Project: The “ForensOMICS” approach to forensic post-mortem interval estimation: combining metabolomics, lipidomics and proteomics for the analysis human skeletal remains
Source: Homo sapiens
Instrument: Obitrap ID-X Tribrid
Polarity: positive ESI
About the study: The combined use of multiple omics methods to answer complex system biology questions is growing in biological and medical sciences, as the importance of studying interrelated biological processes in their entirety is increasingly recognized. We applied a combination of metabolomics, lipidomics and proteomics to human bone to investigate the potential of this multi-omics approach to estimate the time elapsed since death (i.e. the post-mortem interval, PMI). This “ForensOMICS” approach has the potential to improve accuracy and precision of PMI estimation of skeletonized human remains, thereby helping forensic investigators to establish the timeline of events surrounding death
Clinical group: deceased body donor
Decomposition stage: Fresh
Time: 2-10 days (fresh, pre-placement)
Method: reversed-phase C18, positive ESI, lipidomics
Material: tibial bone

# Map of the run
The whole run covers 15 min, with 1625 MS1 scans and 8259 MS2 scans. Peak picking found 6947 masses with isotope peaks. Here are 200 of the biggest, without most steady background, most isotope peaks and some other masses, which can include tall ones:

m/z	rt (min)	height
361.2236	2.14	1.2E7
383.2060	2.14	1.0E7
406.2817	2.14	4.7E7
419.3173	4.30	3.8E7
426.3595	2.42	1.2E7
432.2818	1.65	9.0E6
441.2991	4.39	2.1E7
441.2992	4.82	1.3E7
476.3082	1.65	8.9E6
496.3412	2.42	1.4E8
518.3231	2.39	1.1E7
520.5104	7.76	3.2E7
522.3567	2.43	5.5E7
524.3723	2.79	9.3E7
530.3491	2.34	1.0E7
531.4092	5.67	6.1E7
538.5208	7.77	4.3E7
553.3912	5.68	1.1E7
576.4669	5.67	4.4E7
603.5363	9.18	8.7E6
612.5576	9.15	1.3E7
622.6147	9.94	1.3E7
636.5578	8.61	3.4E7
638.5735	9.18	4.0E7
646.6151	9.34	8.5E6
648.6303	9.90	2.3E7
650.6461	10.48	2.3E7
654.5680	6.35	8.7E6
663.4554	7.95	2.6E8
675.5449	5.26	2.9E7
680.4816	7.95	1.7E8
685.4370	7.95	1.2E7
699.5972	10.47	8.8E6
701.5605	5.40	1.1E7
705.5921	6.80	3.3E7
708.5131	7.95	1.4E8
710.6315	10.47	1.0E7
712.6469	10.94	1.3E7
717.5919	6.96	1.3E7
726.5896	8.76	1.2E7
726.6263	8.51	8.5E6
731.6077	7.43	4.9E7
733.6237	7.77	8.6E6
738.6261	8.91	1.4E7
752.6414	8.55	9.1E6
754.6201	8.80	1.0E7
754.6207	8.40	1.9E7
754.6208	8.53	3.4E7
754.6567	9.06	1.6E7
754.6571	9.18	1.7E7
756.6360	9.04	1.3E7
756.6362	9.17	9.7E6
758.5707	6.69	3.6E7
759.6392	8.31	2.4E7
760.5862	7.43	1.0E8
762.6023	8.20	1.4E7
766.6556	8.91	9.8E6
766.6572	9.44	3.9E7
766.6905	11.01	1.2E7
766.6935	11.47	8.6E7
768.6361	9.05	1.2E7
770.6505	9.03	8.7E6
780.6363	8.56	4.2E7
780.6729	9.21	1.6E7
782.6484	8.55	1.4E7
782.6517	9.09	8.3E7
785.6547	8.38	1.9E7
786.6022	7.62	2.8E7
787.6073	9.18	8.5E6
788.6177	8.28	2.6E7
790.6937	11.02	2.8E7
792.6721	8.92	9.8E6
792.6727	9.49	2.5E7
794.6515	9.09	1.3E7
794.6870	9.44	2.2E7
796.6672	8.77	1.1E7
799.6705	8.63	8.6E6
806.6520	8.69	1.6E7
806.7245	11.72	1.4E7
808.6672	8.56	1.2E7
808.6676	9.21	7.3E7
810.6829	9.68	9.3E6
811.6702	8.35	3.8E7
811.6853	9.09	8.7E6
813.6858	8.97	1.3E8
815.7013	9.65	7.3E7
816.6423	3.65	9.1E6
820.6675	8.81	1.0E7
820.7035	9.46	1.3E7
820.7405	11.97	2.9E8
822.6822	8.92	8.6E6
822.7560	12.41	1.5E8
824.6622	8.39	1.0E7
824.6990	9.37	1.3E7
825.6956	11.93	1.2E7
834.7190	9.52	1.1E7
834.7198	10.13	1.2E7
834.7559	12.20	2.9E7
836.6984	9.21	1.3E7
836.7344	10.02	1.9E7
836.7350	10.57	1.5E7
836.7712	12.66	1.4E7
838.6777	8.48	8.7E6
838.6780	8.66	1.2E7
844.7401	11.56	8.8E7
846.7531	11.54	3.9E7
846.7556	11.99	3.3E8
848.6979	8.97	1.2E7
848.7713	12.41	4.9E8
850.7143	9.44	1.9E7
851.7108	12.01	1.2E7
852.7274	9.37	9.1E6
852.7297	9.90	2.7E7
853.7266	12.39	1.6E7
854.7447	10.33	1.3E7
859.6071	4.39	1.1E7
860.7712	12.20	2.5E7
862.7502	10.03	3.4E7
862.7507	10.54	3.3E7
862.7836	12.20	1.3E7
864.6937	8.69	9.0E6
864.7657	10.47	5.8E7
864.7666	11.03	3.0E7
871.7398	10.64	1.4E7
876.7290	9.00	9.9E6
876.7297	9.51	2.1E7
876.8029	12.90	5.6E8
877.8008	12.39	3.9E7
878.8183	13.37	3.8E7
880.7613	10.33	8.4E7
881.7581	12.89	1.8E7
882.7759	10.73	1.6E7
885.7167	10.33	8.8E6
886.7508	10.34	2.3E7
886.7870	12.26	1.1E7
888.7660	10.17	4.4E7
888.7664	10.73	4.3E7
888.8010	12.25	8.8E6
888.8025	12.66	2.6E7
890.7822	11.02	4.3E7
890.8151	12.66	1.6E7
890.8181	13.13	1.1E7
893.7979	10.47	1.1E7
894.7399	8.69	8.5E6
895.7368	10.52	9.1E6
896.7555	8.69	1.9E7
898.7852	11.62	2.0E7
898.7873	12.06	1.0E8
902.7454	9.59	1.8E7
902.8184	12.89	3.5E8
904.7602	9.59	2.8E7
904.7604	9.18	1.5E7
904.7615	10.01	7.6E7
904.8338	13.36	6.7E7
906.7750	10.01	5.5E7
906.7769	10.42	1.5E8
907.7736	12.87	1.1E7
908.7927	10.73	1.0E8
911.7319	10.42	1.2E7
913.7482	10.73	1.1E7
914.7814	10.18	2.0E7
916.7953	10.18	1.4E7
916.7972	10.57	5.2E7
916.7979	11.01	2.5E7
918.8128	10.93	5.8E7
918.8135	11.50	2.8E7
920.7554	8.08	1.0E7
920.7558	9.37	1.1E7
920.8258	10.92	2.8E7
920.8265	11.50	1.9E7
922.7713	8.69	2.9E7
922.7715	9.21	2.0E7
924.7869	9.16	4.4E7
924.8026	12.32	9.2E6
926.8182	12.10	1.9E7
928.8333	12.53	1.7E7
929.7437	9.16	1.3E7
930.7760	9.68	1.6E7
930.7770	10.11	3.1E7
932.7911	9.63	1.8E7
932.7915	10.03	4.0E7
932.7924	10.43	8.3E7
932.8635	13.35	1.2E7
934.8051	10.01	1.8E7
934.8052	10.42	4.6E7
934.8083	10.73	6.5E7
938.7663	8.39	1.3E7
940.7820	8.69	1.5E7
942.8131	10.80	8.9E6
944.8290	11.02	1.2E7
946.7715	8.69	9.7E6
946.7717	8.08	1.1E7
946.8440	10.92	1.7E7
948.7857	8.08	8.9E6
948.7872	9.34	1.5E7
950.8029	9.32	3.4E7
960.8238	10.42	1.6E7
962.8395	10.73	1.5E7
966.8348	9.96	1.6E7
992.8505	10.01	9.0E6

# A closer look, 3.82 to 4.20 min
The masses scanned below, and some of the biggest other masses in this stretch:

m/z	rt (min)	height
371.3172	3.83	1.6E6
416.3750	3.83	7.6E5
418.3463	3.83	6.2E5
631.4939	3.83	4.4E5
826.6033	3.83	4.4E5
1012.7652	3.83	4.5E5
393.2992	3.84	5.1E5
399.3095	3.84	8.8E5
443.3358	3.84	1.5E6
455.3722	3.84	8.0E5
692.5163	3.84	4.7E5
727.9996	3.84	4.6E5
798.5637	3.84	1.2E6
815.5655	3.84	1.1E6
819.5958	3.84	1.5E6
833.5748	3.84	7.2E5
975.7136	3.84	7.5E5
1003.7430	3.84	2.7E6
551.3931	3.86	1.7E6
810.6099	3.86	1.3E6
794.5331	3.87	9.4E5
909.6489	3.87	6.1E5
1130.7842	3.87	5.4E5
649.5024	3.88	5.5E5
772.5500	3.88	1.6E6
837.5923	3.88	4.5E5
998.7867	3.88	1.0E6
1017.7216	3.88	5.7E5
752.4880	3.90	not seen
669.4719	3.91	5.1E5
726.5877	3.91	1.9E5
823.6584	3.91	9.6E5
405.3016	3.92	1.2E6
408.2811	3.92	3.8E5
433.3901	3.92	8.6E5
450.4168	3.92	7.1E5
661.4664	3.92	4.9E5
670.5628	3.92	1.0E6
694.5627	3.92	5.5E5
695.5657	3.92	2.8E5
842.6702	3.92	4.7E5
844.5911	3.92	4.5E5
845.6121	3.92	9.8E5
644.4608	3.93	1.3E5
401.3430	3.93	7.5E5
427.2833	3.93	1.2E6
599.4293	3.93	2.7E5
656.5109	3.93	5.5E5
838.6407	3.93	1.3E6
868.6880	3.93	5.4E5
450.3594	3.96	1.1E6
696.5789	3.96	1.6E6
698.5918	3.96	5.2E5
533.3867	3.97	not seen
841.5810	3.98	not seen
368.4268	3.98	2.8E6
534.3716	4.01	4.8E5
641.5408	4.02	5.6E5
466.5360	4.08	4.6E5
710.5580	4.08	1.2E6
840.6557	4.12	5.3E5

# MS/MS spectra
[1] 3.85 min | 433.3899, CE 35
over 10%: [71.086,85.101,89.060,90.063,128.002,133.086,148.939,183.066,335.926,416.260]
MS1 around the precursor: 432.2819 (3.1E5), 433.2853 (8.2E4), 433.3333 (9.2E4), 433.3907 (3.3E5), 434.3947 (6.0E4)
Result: Best ion formula, uncertain: C25H53O5+. This scan alone may not settle the call.
Assigned peaks: 71.086 C5H11+ | 85.101 C6H13+
Structure candidates for C25H52O5 [M+H]+, most likely first: 11% 2-[2-[2-(2-heptadecoxyethoxy)ethoxy]ethoxy]ethanol, CCCCCCCCCCCCCCCCCOCCOCCOCCOCCO | 4% 1-[2-[2-[2-(2-pentoxyethoxy)ethoxy]ethoxy]ethoxy]dodecane, CCCCCCCCCCCCOCCOCCOCCOCCOCCCCC | 85% something else

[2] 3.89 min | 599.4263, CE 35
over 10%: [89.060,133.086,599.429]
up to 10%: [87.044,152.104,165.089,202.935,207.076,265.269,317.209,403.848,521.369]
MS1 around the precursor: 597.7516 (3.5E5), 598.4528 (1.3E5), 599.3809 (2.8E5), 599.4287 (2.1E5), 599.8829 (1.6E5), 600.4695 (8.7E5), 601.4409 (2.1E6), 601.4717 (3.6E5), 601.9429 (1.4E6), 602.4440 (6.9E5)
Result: Low-mass fragments fit 89.060 C4H9O2+, 87.044 C4H7O2+. The spectrum may be mixed.

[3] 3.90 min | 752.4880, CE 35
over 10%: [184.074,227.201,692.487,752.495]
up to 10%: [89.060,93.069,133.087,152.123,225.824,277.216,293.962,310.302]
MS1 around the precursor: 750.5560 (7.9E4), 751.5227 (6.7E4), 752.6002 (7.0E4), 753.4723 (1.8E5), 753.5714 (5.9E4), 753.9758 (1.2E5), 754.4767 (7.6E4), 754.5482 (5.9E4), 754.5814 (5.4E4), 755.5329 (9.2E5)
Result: Low-mass fragments fit 93.069 C7H9+, 89.060 C4H9O2+.

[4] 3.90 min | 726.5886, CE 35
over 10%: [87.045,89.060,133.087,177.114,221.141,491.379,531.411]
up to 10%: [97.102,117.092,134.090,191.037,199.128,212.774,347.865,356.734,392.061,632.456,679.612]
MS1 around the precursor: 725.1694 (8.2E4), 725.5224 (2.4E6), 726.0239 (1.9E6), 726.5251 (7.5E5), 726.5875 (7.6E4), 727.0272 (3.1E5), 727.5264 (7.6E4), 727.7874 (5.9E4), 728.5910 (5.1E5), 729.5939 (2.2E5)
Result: Best ion formula, uncertain: C42H80NO8+. The spectrum may be mixed.
Assigned peaks: 87.045 C4H7O2+ | 97.102 C7H13+ | 117.092 C6H13O2+

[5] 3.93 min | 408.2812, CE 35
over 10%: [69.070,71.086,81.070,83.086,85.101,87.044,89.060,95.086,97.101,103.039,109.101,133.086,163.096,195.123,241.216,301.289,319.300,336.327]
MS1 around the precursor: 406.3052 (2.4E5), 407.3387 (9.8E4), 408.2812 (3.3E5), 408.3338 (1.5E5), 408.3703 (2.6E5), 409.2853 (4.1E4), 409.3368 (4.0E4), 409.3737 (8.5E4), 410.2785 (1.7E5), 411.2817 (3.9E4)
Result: Low-mass fragments fit 109.101 C8H13+, 103.039 C4H7O3+, 97.101 C7H13+, 95.086 C7H11+, 89.060 C4H9O2+, 87.044 C4H7O2+, 85.101 C6H13+, 83.086 C6H11+, 81.070 C6H9+, 71.086 C5H11+, 69.070 C5H9+. The spectrum may be mixed.

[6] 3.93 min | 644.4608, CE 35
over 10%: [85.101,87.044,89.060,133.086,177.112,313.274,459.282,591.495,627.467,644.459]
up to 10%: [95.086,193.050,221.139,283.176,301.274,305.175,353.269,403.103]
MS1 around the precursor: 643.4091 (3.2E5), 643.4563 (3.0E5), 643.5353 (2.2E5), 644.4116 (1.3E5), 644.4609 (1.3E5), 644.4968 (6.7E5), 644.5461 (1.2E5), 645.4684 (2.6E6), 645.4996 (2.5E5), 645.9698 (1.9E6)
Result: Low-mass fragments fit 95.086 C7H11+, 89.060 C4H9O2+, 87.044 C4H7O2+, 85.101 C6H13+. The spectrum may be mixed.

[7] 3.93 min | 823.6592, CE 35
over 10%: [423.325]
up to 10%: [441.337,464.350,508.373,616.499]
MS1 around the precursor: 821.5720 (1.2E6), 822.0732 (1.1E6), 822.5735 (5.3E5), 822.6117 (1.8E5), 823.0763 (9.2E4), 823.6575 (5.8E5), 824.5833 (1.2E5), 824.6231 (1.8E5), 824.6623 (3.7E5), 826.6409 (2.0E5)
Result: [2M+Na]+ of C27H44O2; a weak lead is 7-Oxocholesterol, CC(C)CCCC(C)C1CCC2C3C(=O)C=C4CC(O)CCC4(C)C3CCC12C or something close to it. Class: Steroids and steroid derivatives. Another ion of the same compound would help confirm this.

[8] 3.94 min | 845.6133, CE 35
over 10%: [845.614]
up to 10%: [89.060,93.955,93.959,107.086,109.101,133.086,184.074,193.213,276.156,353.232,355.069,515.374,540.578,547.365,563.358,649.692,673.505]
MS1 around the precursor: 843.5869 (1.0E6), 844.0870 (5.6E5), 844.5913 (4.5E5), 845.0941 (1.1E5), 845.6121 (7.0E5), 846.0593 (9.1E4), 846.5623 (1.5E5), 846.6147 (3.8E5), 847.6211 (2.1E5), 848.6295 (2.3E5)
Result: Low-mass fragments fit 109.101 C8H13+, 107.086 C8H11+, 89.060 C4H9O2+.

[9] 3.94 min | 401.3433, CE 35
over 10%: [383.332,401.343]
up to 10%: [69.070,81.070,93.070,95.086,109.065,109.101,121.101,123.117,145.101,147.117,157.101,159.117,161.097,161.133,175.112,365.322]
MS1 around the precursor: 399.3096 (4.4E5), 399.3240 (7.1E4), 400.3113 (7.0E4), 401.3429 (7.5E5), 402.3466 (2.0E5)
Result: Elutes with scan 7, and together they fit one molecule, C27H44O2, as [2M+Na]+ there and [M+H]+ here. So this ion is probably C27H45O2+.
Assigned peaks: 69.070 C5H9+ | 81.070 C6H9+ | 93.070 C7H9+ | 95.086 C7H11+ | 109.065 C7H9O+ | 109.101 C8H13+ | 121.101 C9H13+ | 123.117 C9H15+ | 145.101 C11H13+ | 147.117 C11H15+ | 157.101 C12H13+ | 159.117 C12H15+ | 161.097 C11H13O+ | 161.133 C12H17+ | 175.112 C12H15O+ | 365.322 C27H41+ (loss of 2 H2O) | 383.332 C27H43O+ (loss of H2O) | 401.343 C27H45O2+ (precursor)

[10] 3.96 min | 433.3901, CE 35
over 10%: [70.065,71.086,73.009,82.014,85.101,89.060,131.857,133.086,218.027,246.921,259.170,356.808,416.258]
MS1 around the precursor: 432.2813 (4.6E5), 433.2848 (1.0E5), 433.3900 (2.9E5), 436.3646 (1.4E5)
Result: Low-mass fragments fit 89.060 C4H9O2+, 85.101 C6H13+, 71.086 C5H11+, 70.065 C4H8N+.

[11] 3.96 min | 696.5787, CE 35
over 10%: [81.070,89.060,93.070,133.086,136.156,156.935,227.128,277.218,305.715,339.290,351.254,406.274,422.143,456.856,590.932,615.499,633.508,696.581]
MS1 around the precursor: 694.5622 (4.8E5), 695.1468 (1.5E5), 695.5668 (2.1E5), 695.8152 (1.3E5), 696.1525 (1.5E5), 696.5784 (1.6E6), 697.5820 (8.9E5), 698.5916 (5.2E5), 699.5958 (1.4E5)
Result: Likely formula C41H74O7 ([M+NH4]+, ion C41H78NO7+).
Assigned peaks: 81.070 C6H9+ | 93.070 C7H9+ | 227.128 C12H19O4+ | 277.218 C18H29O2+ | 339.290 C21H39O3+ | 351.254 C21H35O4+ | 615.499 C39H67O5+ | 633.508 C39H69O6+ | 696.581 C41H78NO7+ (precursor)

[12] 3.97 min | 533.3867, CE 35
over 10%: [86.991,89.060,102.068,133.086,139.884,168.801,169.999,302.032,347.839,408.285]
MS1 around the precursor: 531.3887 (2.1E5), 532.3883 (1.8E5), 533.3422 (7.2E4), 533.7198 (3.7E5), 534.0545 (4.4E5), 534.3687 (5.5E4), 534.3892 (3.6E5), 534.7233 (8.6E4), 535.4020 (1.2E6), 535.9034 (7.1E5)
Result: Low-mass fragments fit 89.060 C4H9O2+.

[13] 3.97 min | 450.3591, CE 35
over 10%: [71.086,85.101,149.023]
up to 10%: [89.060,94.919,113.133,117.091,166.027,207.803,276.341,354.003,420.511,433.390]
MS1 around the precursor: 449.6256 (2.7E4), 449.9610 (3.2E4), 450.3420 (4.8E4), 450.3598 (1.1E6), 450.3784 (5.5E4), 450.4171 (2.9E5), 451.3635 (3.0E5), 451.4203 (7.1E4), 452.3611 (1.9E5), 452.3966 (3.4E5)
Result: Low-mass fragments fit 117.091 C6H13O2+, 113.133 C8H17+, 89.060 C4H9O2+, 85.101 C6H13+, 71.086 C5H11+.

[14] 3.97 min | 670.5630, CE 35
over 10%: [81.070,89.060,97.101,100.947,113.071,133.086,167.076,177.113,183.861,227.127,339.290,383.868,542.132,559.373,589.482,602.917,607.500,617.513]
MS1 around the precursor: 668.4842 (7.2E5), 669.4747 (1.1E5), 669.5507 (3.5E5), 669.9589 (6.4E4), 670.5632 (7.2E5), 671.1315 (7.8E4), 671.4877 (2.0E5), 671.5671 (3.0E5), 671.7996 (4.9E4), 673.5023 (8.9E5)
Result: Best ion formula, uncertain: C39H76NO7+.
Assigned peaks: 81.070 C6H9+ | 97.101 C7H13+ | 227.127 C12H19O4+ | 339.290 C21H39O3+ | 589.482 C37H65O5+ | 617.513 C39H69O5+ (loss of 2 H2O + NH3)

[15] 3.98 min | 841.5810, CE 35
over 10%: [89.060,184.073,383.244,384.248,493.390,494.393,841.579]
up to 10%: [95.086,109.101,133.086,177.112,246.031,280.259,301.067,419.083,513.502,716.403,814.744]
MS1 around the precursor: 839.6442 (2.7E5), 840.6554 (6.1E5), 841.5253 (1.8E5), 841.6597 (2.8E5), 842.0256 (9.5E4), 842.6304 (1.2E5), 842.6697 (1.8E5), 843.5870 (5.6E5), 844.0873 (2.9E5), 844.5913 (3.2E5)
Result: Low-mass fragments fit 109.101 C8H13+, 95.086 C7H11+, 89.060 C4H9O2+.

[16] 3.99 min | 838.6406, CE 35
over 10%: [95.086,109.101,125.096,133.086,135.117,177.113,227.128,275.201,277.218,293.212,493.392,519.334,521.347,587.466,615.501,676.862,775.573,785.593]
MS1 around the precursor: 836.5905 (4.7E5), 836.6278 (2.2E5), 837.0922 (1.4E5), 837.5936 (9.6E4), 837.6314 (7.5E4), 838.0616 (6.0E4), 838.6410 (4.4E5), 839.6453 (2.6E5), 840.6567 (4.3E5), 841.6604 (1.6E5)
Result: Low-mass fragments fit 135.117 C10H15+, 125.096 C8H13O+, 109.101 C8H13+, 95.086 C7H11+.

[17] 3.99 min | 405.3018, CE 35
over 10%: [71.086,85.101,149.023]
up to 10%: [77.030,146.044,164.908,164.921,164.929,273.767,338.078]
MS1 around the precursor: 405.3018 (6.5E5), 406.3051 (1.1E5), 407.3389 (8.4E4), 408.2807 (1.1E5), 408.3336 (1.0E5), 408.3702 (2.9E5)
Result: [M+H]+ of C25H40O4; a weak lead is 2-O-(6-methylheptyl) 1-O-nonyl benzene-1,2-dicarboxylate, CCCCCCCCCOC(=O)c1ccccc1C(=O)OCCCCCC(C)C or something close to it. Class: Benzene and substituted derivatives.
Assigned peaks: 71.086 C5H11+ | 85.101 C6H13+ | 149.023 C8H5O3+

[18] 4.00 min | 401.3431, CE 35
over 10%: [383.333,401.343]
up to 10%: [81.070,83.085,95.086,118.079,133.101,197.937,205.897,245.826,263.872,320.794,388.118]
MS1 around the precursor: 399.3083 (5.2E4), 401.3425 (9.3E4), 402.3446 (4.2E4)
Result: Comes out with scan 7, and together they fit one molecule, C27H44O2, as [2M+Na]+ there and [M+H]+ here. The ion is then C27H45O2+.
Assigned peaks: 81.070 C6H9+ | 83.085 C6H11+ | 95.086 C7H11+ | 118.079 C9H10+• | 383.333 C27H43O+ (loss of H2O) | 401.343 C27H45O2+ (precursor)
Structure candidates for C27H44O2 [M+H]+, most likely first: 14% Calcidiol, C=C1CCC(O)CC1=CC=C1CCCC2(C)C1CCC2C(C)CCCC(C)(C)O | 9% cholesta-5,7-dien-3beta,25-diol, CC(CCCC(C)(C)O)C1CCC2C3=CC=C4CC(O)CCC4(C)C3CCC21C | 8% Colestolone, CC(C)CCCC(C)C1CC(=O)C2=C3CCC4CC(O)CCC4(C)C3CCC21C | 7% 7-Oxocholesterol, CC(C)CCCC(C)C1CCC2C3C(=O)C=C4CC(O)CCC4(C)C3CCC12C | 4% CC(C)CCCC(C)C1CCC2C3C(C=O)=C4CC(O)CCC4(C)C3CCC12C | 58% something else

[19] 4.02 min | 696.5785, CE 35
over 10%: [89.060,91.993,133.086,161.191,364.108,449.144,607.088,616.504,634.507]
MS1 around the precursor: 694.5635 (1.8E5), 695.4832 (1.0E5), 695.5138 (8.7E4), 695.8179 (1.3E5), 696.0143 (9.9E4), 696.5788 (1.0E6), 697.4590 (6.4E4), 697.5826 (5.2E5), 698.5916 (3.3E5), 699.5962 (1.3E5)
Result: Best ion formula, uncertain: C41H78NO7+.
Assigned peaks: 616.504 C39H68O5+• | 634.507 C38H68NO6+

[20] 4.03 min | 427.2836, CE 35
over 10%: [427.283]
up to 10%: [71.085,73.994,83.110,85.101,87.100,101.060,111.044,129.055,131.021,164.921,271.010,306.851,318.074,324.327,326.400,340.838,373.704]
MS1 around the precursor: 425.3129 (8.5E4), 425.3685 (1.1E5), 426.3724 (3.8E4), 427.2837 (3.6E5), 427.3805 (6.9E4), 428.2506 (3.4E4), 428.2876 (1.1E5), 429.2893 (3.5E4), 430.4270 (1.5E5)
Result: Comes out with scan 17, and together they fit one molecule, C25H40O4, as [M+H]+ there and [M+Na]+ here. So this ion is probably C25H40NaO4+.

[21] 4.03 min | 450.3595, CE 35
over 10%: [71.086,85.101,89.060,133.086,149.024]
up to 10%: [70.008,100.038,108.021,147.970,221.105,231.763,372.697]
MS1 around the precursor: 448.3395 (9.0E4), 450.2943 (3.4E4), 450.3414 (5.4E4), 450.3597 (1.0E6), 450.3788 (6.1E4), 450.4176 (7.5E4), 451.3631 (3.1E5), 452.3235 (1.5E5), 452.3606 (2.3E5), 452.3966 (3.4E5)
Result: Low-mass fragments fit 89.060 C4H9O2+, 85.101 C6H13+, 71.086 C5H11+.

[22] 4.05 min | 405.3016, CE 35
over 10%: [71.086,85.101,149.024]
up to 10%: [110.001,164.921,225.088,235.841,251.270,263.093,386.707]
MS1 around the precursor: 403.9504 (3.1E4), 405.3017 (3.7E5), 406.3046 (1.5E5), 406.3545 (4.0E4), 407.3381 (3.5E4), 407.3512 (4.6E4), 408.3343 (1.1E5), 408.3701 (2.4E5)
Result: [M+H]+ of C25H40O4; a weak lead is 2-O-(6-methylheptyl) 1-O-nonyl benzene-1,2-dicarboxylate, CCCCCCCCCOC(=O)c1ccccc1C(=O)OCCCCCC(C)C or something close to it. Class: Benzene and substituted derivatives.
Assigned peaks: 71.086 C5H11+ | 85.101 C6H13+ | 149.024 C8H5O3+

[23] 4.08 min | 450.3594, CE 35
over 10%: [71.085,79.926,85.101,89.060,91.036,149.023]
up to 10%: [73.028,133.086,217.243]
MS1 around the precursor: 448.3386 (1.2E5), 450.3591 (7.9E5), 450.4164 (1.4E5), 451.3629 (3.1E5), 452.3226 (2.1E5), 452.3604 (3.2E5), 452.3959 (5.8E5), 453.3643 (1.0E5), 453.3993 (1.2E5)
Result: Low-mass fragments fit 89.060 C4H9O2+, 85.101 C6H13+, 73.028 C3H5O2+, 71.085 C5H11+.

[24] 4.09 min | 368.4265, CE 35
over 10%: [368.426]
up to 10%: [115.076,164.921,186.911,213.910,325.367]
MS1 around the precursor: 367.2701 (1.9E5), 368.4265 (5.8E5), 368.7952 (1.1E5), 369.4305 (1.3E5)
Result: Best ion formula, uncertain: C25H54N+.

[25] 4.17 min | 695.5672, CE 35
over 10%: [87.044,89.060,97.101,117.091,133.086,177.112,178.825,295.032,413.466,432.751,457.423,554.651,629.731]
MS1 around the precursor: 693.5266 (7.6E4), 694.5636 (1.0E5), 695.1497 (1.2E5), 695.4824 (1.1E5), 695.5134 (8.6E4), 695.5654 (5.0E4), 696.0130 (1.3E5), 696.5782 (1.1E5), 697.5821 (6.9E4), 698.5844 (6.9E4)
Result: Ranked ion formulas (unconfirmed): C38H79O10+, score 0.47. Low-mass fragments fit 117.091 C6H13O2+, 97.101 C7H13+, 89.060 C4H9O2+, 87.044 C4H7O2+. The spectrum may be mixed.

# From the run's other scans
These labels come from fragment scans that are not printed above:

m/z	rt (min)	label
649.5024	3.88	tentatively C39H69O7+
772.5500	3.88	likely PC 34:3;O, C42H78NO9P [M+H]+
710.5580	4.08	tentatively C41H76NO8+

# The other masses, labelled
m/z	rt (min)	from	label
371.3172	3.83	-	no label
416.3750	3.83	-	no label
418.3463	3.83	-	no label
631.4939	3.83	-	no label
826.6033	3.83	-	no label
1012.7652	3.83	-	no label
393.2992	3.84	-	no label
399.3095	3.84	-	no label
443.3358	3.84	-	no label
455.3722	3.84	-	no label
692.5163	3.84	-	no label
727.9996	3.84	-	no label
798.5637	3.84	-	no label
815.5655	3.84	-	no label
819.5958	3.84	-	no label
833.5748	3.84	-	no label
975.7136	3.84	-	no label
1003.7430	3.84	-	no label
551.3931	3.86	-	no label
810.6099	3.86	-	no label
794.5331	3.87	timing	probably [M+Na]+ of the molecule that gives 772.5500 (likely PC 34:3;O)
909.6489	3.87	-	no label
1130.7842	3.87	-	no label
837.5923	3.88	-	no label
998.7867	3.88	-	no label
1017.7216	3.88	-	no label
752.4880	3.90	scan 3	no label
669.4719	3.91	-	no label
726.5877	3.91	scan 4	tentatively C42H80NO8+ (the spectrum may be mixed)
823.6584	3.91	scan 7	tentatively 7-Oxocholesterol or an isomer, C27H44O2 [2M+Na]+
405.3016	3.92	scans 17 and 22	tentatively 2-O-(6-methylheptyl) 1-O-nonyl benzene-1,2-dicarboxylate or an isomer, C25H40O4 [M+H]+, usually a lab contaminant
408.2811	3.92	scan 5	no label
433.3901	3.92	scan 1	tentatively C25H53O5+
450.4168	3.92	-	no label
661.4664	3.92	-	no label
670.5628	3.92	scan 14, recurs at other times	tentatively C39H76NO7+ (perhaps background, or a peak's tail)
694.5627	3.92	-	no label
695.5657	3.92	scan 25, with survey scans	probably an isotope peak of 694.5627
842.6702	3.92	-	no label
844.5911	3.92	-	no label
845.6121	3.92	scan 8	no label
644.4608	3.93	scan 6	no label
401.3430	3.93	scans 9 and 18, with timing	probably [M+H]+ of the molecule that gives 823.6584 (tentatively 7-Oxocholesterol or an isomer)
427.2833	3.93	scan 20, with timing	probably [M+Na]+ of the molecule that gives 405.3016 (C25H40O4), usually a lab contaminant
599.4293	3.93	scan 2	no label
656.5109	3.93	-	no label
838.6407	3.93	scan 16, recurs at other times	no label (perhaps background, or a peak's tail)
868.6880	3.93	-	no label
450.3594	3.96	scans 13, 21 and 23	no label
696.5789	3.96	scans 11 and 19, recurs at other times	probably C41H74O7 [M+NH4]+ (perhaps background, or a peak's tail)
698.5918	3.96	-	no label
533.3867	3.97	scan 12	no label
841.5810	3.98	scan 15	no label
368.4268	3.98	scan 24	tentatively C25H54N+
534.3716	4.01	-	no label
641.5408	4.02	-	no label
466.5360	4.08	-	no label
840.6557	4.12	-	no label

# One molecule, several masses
- At 3.88 min, 2 masses probably come from one molecule, likely PC 34:3;O (C42H78NO9P): 772.5500 [M+H]+ and 794.5331 [M+Na]+.
- At 3.91 min, 2 masses probably come from one molecule, tentatively 7-Oxocholesterol or an isomer (C27H44O2): 823.6584 [2M+Na]+ and 401.3430 [M+H]+.
- At 3.92 min, 2 masses probably come from one molecule, tentatively 2-O-(6-methylheptyl) 1-O-nonyl benzene-1,2-dicarboxylate or an isomer (C25H40O4), usually a lab contaminant: 405.3016 [M+H]+ and 427.2833 [M+Na]+.